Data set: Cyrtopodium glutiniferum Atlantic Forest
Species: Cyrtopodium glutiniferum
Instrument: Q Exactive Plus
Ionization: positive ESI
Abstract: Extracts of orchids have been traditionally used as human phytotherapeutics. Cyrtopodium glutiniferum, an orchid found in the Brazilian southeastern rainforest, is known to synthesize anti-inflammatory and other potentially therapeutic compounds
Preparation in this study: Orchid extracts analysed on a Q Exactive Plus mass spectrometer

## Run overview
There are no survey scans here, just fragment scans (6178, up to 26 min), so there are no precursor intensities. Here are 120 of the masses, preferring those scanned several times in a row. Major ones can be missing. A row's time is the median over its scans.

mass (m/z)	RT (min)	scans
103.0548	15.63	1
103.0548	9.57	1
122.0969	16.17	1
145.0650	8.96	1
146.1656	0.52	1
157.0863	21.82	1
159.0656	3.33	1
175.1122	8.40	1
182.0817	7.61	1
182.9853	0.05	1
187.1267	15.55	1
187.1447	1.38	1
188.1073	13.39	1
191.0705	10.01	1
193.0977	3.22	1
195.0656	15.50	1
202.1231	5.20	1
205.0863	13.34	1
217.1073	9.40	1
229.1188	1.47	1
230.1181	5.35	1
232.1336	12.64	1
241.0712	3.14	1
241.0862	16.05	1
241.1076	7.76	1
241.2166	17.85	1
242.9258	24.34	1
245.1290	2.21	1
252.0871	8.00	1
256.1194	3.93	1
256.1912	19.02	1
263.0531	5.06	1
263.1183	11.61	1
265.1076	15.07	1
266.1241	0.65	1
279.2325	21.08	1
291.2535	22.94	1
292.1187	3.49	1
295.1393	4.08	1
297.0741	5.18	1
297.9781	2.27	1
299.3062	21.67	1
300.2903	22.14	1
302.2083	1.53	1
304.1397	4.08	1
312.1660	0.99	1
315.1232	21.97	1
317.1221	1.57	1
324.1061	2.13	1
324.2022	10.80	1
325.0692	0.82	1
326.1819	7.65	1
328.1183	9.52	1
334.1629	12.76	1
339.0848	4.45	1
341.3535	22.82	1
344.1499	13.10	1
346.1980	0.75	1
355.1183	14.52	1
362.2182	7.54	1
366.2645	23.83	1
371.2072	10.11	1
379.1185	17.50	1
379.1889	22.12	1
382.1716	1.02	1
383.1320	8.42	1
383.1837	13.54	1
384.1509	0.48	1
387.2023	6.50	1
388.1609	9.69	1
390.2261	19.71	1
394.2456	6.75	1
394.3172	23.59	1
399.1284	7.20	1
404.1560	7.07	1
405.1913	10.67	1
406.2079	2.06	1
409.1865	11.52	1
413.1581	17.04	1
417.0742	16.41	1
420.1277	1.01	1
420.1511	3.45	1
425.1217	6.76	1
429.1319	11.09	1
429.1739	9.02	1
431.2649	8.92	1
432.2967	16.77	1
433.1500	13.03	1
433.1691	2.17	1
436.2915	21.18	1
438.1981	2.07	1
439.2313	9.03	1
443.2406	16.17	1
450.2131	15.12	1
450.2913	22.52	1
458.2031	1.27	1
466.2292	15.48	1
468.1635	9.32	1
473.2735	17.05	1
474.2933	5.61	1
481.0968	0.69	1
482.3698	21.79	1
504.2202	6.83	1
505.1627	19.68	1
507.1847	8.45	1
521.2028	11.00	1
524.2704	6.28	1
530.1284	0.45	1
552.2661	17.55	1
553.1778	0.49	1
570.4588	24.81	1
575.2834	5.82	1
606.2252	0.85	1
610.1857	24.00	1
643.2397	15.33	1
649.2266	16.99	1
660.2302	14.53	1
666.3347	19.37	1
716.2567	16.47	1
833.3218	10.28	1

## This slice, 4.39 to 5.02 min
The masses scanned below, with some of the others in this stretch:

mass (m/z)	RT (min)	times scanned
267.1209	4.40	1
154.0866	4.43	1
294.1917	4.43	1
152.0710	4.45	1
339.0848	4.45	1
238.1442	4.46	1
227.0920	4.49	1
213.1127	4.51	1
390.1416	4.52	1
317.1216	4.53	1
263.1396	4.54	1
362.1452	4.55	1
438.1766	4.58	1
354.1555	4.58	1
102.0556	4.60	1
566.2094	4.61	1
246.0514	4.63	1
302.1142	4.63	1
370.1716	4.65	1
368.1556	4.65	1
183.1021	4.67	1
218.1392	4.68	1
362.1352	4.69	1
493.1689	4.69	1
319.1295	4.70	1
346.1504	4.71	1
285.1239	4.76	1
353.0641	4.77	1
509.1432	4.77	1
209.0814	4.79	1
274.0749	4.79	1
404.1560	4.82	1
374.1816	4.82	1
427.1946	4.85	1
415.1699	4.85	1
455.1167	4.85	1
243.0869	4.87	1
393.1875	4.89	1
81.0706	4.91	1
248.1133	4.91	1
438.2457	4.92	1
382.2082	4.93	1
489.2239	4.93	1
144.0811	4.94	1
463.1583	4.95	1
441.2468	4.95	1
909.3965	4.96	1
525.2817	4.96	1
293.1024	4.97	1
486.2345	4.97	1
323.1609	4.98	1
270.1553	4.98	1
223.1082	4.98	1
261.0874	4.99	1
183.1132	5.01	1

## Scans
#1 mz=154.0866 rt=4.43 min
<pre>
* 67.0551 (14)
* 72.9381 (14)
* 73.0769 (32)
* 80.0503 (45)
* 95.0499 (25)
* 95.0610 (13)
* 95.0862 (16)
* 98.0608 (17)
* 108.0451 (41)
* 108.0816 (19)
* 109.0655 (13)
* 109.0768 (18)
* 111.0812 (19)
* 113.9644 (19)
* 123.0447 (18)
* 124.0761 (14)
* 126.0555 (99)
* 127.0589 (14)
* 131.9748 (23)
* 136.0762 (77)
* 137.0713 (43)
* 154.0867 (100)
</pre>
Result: Ion formula C8H12NO2+; adduct and structure open. Estimated probability 0.98.
Peak assignments:
- 154.0867 precursor
- 136.0762 C8H10NO+
- 126.0555 C6H8NO2+
- 124.0761 C7H10NO+
- 123.0447 C7H7O2+
- 111.0812 C7H11O+
- 109.0655 C7H9O+
- 108.0816 C7H10N+
- 108.0451 C6H6NO+
- 98.0608 C5H8NO+
- 95.0862 C7H11+
- 95.0499 C6H7O+
- 80.0503 C5H6N+
- 67.0551 C5H7+

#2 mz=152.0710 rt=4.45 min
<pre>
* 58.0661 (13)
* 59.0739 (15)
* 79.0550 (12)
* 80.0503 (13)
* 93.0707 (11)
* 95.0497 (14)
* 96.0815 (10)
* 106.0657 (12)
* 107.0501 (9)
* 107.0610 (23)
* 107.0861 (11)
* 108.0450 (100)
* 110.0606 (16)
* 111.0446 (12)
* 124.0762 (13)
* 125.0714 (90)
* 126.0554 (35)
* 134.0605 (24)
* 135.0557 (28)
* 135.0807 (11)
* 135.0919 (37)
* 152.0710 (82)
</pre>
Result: Ion formula C8H10NO2+; adduct and structure open. Estimated probability 0.99.
Peak assignments:
- 152.0710 precursor
- 134.0605 C8H8NO+
- 126.0554 C6H8NO2+
- 124.0762 C7H10NO+
- 111.0446 C6H7O2+
- 110.0606 C6H8NO+
- 108.0450 C6H6NO+
- 107.0501 C7H7O+
- 106.0657 C7H8N+
- 96.0815 C6H10N+
- 95.0497 C6H7O+
- 93.0707 C7H9+
- 80.0503 C5H6N+
- 79.0550 C6H7+

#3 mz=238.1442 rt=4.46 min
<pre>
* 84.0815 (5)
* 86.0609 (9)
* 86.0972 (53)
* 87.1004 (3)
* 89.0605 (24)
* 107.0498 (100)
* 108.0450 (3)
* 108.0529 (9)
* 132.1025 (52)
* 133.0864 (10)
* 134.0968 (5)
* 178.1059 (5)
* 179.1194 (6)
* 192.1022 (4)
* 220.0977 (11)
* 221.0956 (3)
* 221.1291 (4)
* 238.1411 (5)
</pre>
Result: Likely formula C13H19NO3 ([M+H]+, ion C13H20NO3+). Estimated probability 0.97.
Peak assignments:
- 134.0968 C9H12N+
- 132.1025 C6H14NO2+
- 107.0498 C7H7O+
- 86.0972 C5H12N+
- 86.0609 C4H8NO+
- 84.0815 C5H10N+

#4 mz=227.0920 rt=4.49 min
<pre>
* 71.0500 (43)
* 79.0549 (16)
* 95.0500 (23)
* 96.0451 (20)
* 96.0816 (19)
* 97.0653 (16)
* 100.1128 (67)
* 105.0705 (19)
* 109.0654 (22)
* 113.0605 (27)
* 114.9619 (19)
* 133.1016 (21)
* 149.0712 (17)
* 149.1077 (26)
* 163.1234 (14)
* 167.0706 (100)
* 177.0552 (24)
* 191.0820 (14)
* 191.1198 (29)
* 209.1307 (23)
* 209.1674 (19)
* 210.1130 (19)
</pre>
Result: Likely formula C11H14O5 ([M+H]+, ion C11H15O5+). Estimated probability 0.97.
Peak assignments:
- 177.0552 C10H9O3+
- 167.0706 C9H11O3+
- 113.0605 C6H9O2+
- 109.0654 C7H9O+
- 105.0705 C8H9+
- 97.0653 C6H9O+
- 95.0500 C6H7O+
- 79.0549 C6H7+
- 71.0500 C4H7O+

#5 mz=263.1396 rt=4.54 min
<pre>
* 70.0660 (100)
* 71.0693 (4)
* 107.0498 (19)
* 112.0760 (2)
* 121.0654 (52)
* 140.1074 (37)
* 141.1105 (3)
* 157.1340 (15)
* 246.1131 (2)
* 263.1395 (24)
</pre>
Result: Ion formula C14H19N2O3+; adduct and structure open. Estimated probability 0.99.
Peak assignments:
- 263.1395 precursor
- 140.1074 C8H14NO+
- 121.0654 C8H9O+
- 107.0498 C7H7O+
- 70.0660 C4H8N+

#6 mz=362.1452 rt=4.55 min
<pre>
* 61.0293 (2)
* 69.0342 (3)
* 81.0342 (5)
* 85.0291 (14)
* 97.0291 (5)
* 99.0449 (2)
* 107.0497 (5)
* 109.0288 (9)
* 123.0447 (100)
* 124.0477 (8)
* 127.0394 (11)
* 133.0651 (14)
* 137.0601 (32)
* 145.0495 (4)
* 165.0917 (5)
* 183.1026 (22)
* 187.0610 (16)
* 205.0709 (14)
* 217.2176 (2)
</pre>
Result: Likely formula C15H20O9 ([M+NH4]+, ion C15H24NO9+). Estimated probability 0.99.
Peak assignments:
- 205.0709 C8H13O6+
- 187.0610 C8H11O5+
- 183.1026 C10H15O3+
- 165.0917 C10H13O2+
- 145.0495 C6H9O4+
- 137.0601 C8H9O2+
- 133.0651 C9H9O+
- 127.0394 C6H7O3+
- 123.0447 C7H7O2+
- 109.0288 C6H5O2+
- 107.0497 C7H7O+
- 97.0291 C5H5O2+
- 85.0291 C4H5O2+
- 81.0342 C5H5O+

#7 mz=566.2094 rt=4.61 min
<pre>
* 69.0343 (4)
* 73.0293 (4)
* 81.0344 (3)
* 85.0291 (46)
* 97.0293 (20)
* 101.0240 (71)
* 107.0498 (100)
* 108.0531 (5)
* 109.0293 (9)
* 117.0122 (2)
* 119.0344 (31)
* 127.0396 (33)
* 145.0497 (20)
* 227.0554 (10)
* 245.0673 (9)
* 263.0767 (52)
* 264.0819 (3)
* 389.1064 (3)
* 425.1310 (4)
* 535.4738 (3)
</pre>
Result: Likely formula C23H32O15 ([M+NH4]+, ion C23H36NO15+). Estimated probability 0.97.
Peak assignments:
- 425.1310 C16H25O13+
- 263.0767 C10H15O8+
- 245.0673 C10H13O7+
- 227.0554 C10H11O6+
- 145.0497 C6H9O4+
- 127.0396 C6H7O3+
- 119.0344 C4H7O4+
- 109.0293 C6H5O2+
- 107.0498 C7H7O+
- 101.0240 C4H5O3+
- 97.0293 C5H5O2+
- 85.0291 C4H5O2+
- 73.0293 C3H5O2+
- 69.0343 C4H5O+

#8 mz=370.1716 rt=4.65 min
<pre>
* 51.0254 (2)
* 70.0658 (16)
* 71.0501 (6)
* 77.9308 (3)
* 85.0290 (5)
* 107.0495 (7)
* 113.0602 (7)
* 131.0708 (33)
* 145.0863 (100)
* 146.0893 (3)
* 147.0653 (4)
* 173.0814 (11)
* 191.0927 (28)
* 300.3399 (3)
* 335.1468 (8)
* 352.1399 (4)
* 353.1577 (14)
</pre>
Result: Likely formula C14H24O10 ([M+NH4]+, ion C14H28NO10+). Estimated probability 0.94.
Peak assignments:
- 191.0927 C8H15O5+
- 173.0814 C8H13O4+
- 145.0863 C7H13O3+
- 131.0708 C6H11O3+
- 113.0602 C6H9O2+
- 107.0495 C7H7O+
- 85.0290 C4H5O2+
- 71.0501 C4H7O+

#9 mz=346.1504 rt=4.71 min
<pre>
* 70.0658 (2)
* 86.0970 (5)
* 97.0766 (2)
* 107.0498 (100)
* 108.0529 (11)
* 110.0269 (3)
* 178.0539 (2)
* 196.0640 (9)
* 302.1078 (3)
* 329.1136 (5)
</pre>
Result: Likely formula C15H20O8 ([M+NH4]+, ion C15H24NO8+). Estimated probability 0.98.
Peak assignments:
- 107.0498 C7H7O+

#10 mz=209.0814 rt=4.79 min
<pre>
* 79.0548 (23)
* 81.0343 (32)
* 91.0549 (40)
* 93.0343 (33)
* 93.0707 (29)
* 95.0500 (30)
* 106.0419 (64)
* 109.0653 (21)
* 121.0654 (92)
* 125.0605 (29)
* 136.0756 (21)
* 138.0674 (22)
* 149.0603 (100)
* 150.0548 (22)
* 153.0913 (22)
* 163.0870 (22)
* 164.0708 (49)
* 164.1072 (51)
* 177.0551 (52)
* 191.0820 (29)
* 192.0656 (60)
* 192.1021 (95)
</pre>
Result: Ion formula C11H13O4+; adduct and structure open. Estimated probability 0.99.
Peak assignments:
- 177.0551 C10H9O3+
- 153.0913 C9H13O2+
- 149.0603 C9H9O2+
- 138.0674 C8H10O2+•
- 125.0605 C7H9O2+
- 121.0654 C8H9O+
- 109.0653 C7H9O+
- 106.0419 C7H6O+•
- 95.0500 C6H7O+
- 93.0707 C7H9+
- 93.0343 C6H5O+
- 91.0549 C7H7+
- 81.0343 C5H5O+
- 79.0548 C6H7+

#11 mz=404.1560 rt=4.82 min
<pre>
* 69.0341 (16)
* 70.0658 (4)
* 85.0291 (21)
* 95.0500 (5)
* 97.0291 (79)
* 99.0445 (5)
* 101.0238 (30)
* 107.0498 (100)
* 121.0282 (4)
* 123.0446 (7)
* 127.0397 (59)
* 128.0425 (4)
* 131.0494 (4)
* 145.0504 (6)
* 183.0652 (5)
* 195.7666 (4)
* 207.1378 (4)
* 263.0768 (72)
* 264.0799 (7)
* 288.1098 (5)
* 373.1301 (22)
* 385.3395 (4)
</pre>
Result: Likely formula C17H22O10 ([M+NH4]+, ion C17H26NO10+). Estimated probability 0.99.
Peak assignments:
- 288.1098 C12H18NO7+
- 263.0768 C10H15O8+
- 183.0652 C9H11O4+
- 145.0504 C6H9O4+
- 131.0494 C9H7O+
- 127.0397 C6H7O3+
- 123.0446 C7H7O2+
- 107.0498 C7H7O+
- 101.0238 C4H5O3+
- 99.0445 C5H7O2+
- 97.0291 C5H5O2+
- 95.0500 C6H7O+
- 85.0291 C4H5O2+
- 69.0341 C4H5O+

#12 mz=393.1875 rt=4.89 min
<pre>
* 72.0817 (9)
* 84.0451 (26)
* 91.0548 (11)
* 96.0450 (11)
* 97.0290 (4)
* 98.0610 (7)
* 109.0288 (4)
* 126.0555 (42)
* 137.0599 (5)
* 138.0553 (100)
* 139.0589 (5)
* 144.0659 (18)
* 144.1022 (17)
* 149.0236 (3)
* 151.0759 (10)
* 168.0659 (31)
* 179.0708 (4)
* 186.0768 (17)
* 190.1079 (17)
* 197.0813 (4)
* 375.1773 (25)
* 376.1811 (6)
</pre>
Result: Likely formula C16H28N2O9 ([M+H]+, ion C16H29N2O9+). Estimated probability 0.99.
Candidates for C16H28N2O9 [M+H]+, with the chance of each:
- CC(=O)NC1C(O)OC(CO)C(O)C1OC(C)C(=O)NC(C(=O)O)C(C)C (in silico), p=10%
- CC(=O)NC(C=O)C(OC(C)C(=O)NC(C(=O)O)C(C)C)C(O)C(O)CO (in silico), p=3%
- not listed, p=87%
Peak assignments:
- 375.1773 C16H27N2O8+
- 190.1079 C8H16NO4+
- 186.0768 C8H12NO4+
- 168.0659 C8H10NO3+
- 151.0759 C9H11O2+
- 144.1022 C7H14NO2+
- 144.0659 C6H10NO3+
- 138.0553 C7H8NO2+
- 137.0599 C8H9O2+
- 126.0555 C6H8NO2+
- 109.0288 C6H5O2+
- 98.0610 C5H8NO+
- 96.0450 C5H6NO+
- 91.0548 C7H7+
- 84.0451 C4H6NO+
- 72.0817 C4H10N+

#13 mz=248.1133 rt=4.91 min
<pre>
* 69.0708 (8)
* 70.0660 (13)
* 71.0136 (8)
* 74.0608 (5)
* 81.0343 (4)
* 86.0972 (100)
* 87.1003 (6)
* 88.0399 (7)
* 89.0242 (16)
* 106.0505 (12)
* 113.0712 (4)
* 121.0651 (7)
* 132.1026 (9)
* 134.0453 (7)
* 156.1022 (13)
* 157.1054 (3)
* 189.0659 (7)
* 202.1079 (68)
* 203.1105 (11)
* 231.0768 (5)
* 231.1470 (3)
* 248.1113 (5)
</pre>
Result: Likely formula C10H17NO6 ([M+H]+, ion C10H18NO6+). Estimated probability 0.95. Class: Carboxylic acids and derivatives.
Candidates for C10H17NO6 [M+H]+, with the chance of each:
- CCC(C)C(NC(=O)CC(O)C(=O)O)C(=O)O, p=20%
- not listed, p=80%
Peak assignments:
- 248.1113 precursor
- 202.1079 C9H16NO4+
- 156.1022 C8H14NO2+
- 134.0453 C4H8NO4+
- 132.1026 C6H14NO2+
- 121.0651 C8H9O+
- 106.0505 C3H8NO3+
- 89.0242 C3H5O3+
- 88.0399 C3H6NO2+
- 86.0972 C5H12N+
- 74.0608 C3H8NO+
- 71.0136 C3H3O2+
- 70.0660 C4H8N+
- 69.0708 C5H9+

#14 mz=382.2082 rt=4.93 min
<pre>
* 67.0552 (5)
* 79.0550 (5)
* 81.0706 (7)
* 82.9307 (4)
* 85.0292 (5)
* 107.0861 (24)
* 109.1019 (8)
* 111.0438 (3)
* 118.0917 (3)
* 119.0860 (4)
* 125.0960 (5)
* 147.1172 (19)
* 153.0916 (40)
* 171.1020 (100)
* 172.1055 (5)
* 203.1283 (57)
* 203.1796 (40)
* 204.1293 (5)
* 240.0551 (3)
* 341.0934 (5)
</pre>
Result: Likely formula C16H28O9 ([M+NH4]+, ion C16H32NO9+). Estimated probability 0.95.
Peak assignments:
- 203.1796 C15H23+
- 203.1283 C10H19O4+
- 171.1020 C9H15O3+
- 153.0916 C9H13O2+
- 147.1172 C11H15+
- 125.0960 C8H13O+
- 119.0860 C9H11+
- 109.1019 C8H13+
- 107.0861 C8H11+
- 85.0292 C4H5O2+
- 81.0706 C6H9+
- 79.0550 C6H7+
- 67.0552 C5H7+

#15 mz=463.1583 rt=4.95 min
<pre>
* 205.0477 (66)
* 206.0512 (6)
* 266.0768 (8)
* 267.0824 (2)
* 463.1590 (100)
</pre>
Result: Likely formula C21H28O10 ([M+Na]+, ion C21H28NaO10+). Estimated probability 0.90.
Candidates for C21H28O10 [M+Na]+, with the chance of each:
- COc1cc(C(O)C(CO)Oc2c(OC)cc(C(O)C(O)CO)cc2OC)ccc1O, p=23%
- not listed, p=77%
Peak assignments:
- 463.1590 precursor
- 266.0768 C11H15NaO6+•
- 205.0477 C9H10NaO4+

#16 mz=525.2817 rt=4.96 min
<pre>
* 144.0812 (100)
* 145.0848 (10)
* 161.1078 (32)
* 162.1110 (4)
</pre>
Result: Tentative formulas, best first: C26H41N2O9+, score 0.49. Small ions: 161.1078 C10H13N2+, 144.0812 C10H10N+.

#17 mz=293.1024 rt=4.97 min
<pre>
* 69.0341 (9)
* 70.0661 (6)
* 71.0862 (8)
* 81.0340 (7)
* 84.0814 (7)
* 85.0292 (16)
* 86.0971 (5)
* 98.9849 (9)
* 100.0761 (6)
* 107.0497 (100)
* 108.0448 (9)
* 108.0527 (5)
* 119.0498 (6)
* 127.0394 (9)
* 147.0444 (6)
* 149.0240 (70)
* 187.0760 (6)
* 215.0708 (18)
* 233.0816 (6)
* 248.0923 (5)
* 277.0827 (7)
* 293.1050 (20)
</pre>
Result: Best ion formula, uncertain: C15H17O6+. Estimated probability 0.84.
Peak assignments:
- 293.1050 precursor
- 233.0816 C13H13O4+
- 215.0708 C13H11O3+
- 187.0760 C12H11O2+
- 149.0240 C8H5O3+
- 147.0444 C9H7O2+
- 127.0394 C6H7O3+
- 119.0498 C8H7O+
- 107.0497 C7H7O+
- 85.0292 C4H5O2+
- 81.0340 C5H5O+
- 71.0862 C5H11+
- 69.0341 C4H5O+

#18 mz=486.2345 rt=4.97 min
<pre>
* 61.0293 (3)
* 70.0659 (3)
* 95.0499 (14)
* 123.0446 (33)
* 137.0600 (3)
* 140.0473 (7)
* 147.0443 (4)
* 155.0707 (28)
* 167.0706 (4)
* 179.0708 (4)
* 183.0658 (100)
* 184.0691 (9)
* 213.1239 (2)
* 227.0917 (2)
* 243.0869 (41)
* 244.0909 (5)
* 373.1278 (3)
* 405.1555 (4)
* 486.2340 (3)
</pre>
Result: Likely formula C23H32O10 ([M+NH4]+, ion C23H36NO10+). Estimated probability 1.00.
Peak assignments:
- 486.2340 precursor
- 243.0869 C11H15O6+
- 183.0658 C9H11O4+
- 155.0707 C8H11O3+
- 123.0446 C7H7O2+
- 95.0499 C6H7O+

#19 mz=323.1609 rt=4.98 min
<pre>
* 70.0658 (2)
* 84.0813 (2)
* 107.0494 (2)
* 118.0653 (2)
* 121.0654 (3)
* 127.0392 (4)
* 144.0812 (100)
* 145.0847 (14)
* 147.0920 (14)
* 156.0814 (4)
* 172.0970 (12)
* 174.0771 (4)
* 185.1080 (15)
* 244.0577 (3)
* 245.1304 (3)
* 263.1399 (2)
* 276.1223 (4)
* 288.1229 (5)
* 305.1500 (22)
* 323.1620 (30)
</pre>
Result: Likely formula C16H22N2O5 ([M+H]+, ion C16H23N2O5+). Estimated probability 0.94.
Candidates for C16H22N2O5 [M+H]+, with the chance of each:
- OCC1OC(O)C(NCCc2c[nH]c3ccccc23)C(O)C1O (in silico), p=7%
- NCCc1cn(C2OC(CO)C(O)C(O)C2O)c2ccccc12, p=6%
- OCC1OC(NCCc2c[nH]c3ccccc23)C(O)C(O)C1O (in silico), p=3%
- not listed, p=84%
Peak assignments:
- 323.1620 precursor
- 185.1080 C12H13N2+
- 174.0771 C7H12NO4+
- 172.0970 C8H14NO3+
- 147.0920 C9H11N2+
- 144.0812 C10H10N+

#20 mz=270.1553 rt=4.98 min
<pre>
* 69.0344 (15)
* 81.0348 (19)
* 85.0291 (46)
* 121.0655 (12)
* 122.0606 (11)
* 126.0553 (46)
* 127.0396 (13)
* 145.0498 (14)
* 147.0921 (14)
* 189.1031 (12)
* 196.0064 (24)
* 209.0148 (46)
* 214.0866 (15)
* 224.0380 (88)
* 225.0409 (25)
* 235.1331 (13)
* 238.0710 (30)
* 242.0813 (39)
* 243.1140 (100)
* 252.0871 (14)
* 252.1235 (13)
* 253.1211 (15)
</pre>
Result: No confident match or formula.

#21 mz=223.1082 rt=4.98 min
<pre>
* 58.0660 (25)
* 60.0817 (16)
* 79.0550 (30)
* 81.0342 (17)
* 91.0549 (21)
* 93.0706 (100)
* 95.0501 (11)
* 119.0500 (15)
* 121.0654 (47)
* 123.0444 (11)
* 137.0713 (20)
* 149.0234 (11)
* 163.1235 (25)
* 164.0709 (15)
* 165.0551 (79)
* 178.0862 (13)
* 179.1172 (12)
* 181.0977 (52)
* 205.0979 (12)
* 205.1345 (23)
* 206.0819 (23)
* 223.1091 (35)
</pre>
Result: Ion formula C11H15N2O3+; adduct and structure open. Estimated probability 0.98.
Peak assignments:
- 223.1091 precursor
- 206.0819 C11H12NO3+
- 205.0979 C11H13N2O2+
- 181.0977 C9H13N2O2+
- 165.0551 C9H9O3+
- 164.0709 C9H10NO2+
- 149.0234 C8H5O3+
- 137.0713 C7H9N2O+
- 123.0444 C7H7O2+
- 121.0654 C8H9O+
- 119.0500 C8H7O+
- 95.0501 C6H7O+
- 93.0706 C7H9+
- 91.0549 C7H7+
- 81.0342 C5H5O+
- 79.0550 C6H7+
- 60.0817 C3H10N+
- 58.0660 C3H8N+

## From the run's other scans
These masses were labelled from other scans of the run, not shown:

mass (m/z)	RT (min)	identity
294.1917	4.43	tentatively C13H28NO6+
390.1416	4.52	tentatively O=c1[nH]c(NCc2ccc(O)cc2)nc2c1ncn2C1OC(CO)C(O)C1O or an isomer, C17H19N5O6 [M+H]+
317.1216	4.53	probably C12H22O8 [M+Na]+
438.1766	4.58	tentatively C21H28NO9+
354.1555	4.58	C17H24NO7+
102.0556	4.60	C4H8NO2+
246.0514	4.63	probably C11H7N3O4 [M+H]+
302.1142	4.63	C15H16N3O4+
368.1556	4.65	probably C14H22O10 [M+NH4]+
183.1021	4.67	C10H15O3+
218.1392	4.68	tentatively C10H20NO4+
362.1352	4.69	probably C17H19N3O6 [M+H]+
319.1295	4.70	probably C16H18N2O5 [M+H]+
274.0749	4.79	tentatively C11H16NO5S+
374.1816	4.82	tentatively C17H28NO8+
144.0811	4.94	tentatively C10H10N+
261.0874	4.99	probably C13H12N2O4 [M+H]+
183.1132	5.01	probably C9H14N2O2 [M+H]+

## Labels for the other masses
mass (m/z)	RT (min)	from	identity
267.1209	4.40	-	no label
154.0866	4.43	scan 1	C8H12NO2+
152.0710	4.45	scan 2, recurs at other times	C8H10NO2+ (perhaps background, or a peak's tail)
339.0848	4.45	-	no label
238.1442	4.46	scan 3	probably C13H19NO3 [M+H]+
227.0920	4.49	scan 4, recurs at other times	probably C11H14O5 [M+H]+ (perhaps background, or a peak's tail)
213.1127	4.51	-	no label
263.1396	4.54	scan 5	C14H19N2O3+
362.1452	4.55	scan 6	probably C15H20O9 [M+NH4]+
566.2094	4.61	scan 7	probably C23H32O15 [M+NH4]+
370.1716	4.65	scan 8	probably C14H24O10 [M+NH4]+
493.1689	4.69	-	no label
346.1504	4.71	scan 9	probably C15H20O8 [M+NH4]+
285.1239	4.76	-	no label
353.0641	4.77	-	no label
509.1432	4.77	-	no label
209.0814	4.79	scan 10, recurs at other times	C11H13O4+ (perhaps background, or a peak's tail)
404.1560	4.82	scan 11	probably C17H22O10 [M+NH4]+
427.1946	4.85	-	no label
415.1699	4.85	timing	probably [M+Na]+ of the molecule that gives 393.1875 (C16H28N2O9)
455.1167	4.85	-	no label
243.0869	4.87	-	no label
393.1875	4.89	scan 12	probably C16H28N2O9 [M+H]+
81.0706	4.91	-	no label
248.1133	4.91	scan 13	probably C10H17NO6 [M+H]+
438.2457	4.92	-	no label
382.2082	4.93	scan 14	probably C16H28O9 [M+NH4]+
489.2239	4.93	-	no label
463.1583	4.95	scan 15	probably C21H28O10 [M+Na]+
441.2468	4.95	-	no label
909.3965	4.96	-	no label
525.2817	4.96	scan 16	no label
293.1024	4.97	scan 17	tentatively C15H17O6+
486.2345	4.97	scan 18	probably C23H32O10 [M+NH4]+
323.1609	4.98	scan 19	probably C16H22N2O5 [M+H]+
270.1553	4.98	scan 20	no label
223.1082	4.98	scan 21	C11H15N2O3+

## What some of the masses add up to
- At 4.89 min, 2 masses probably come from one molecule, C16H28N2O9: 393.1875 [M+H]+ and 415.1699 [M+Na]+.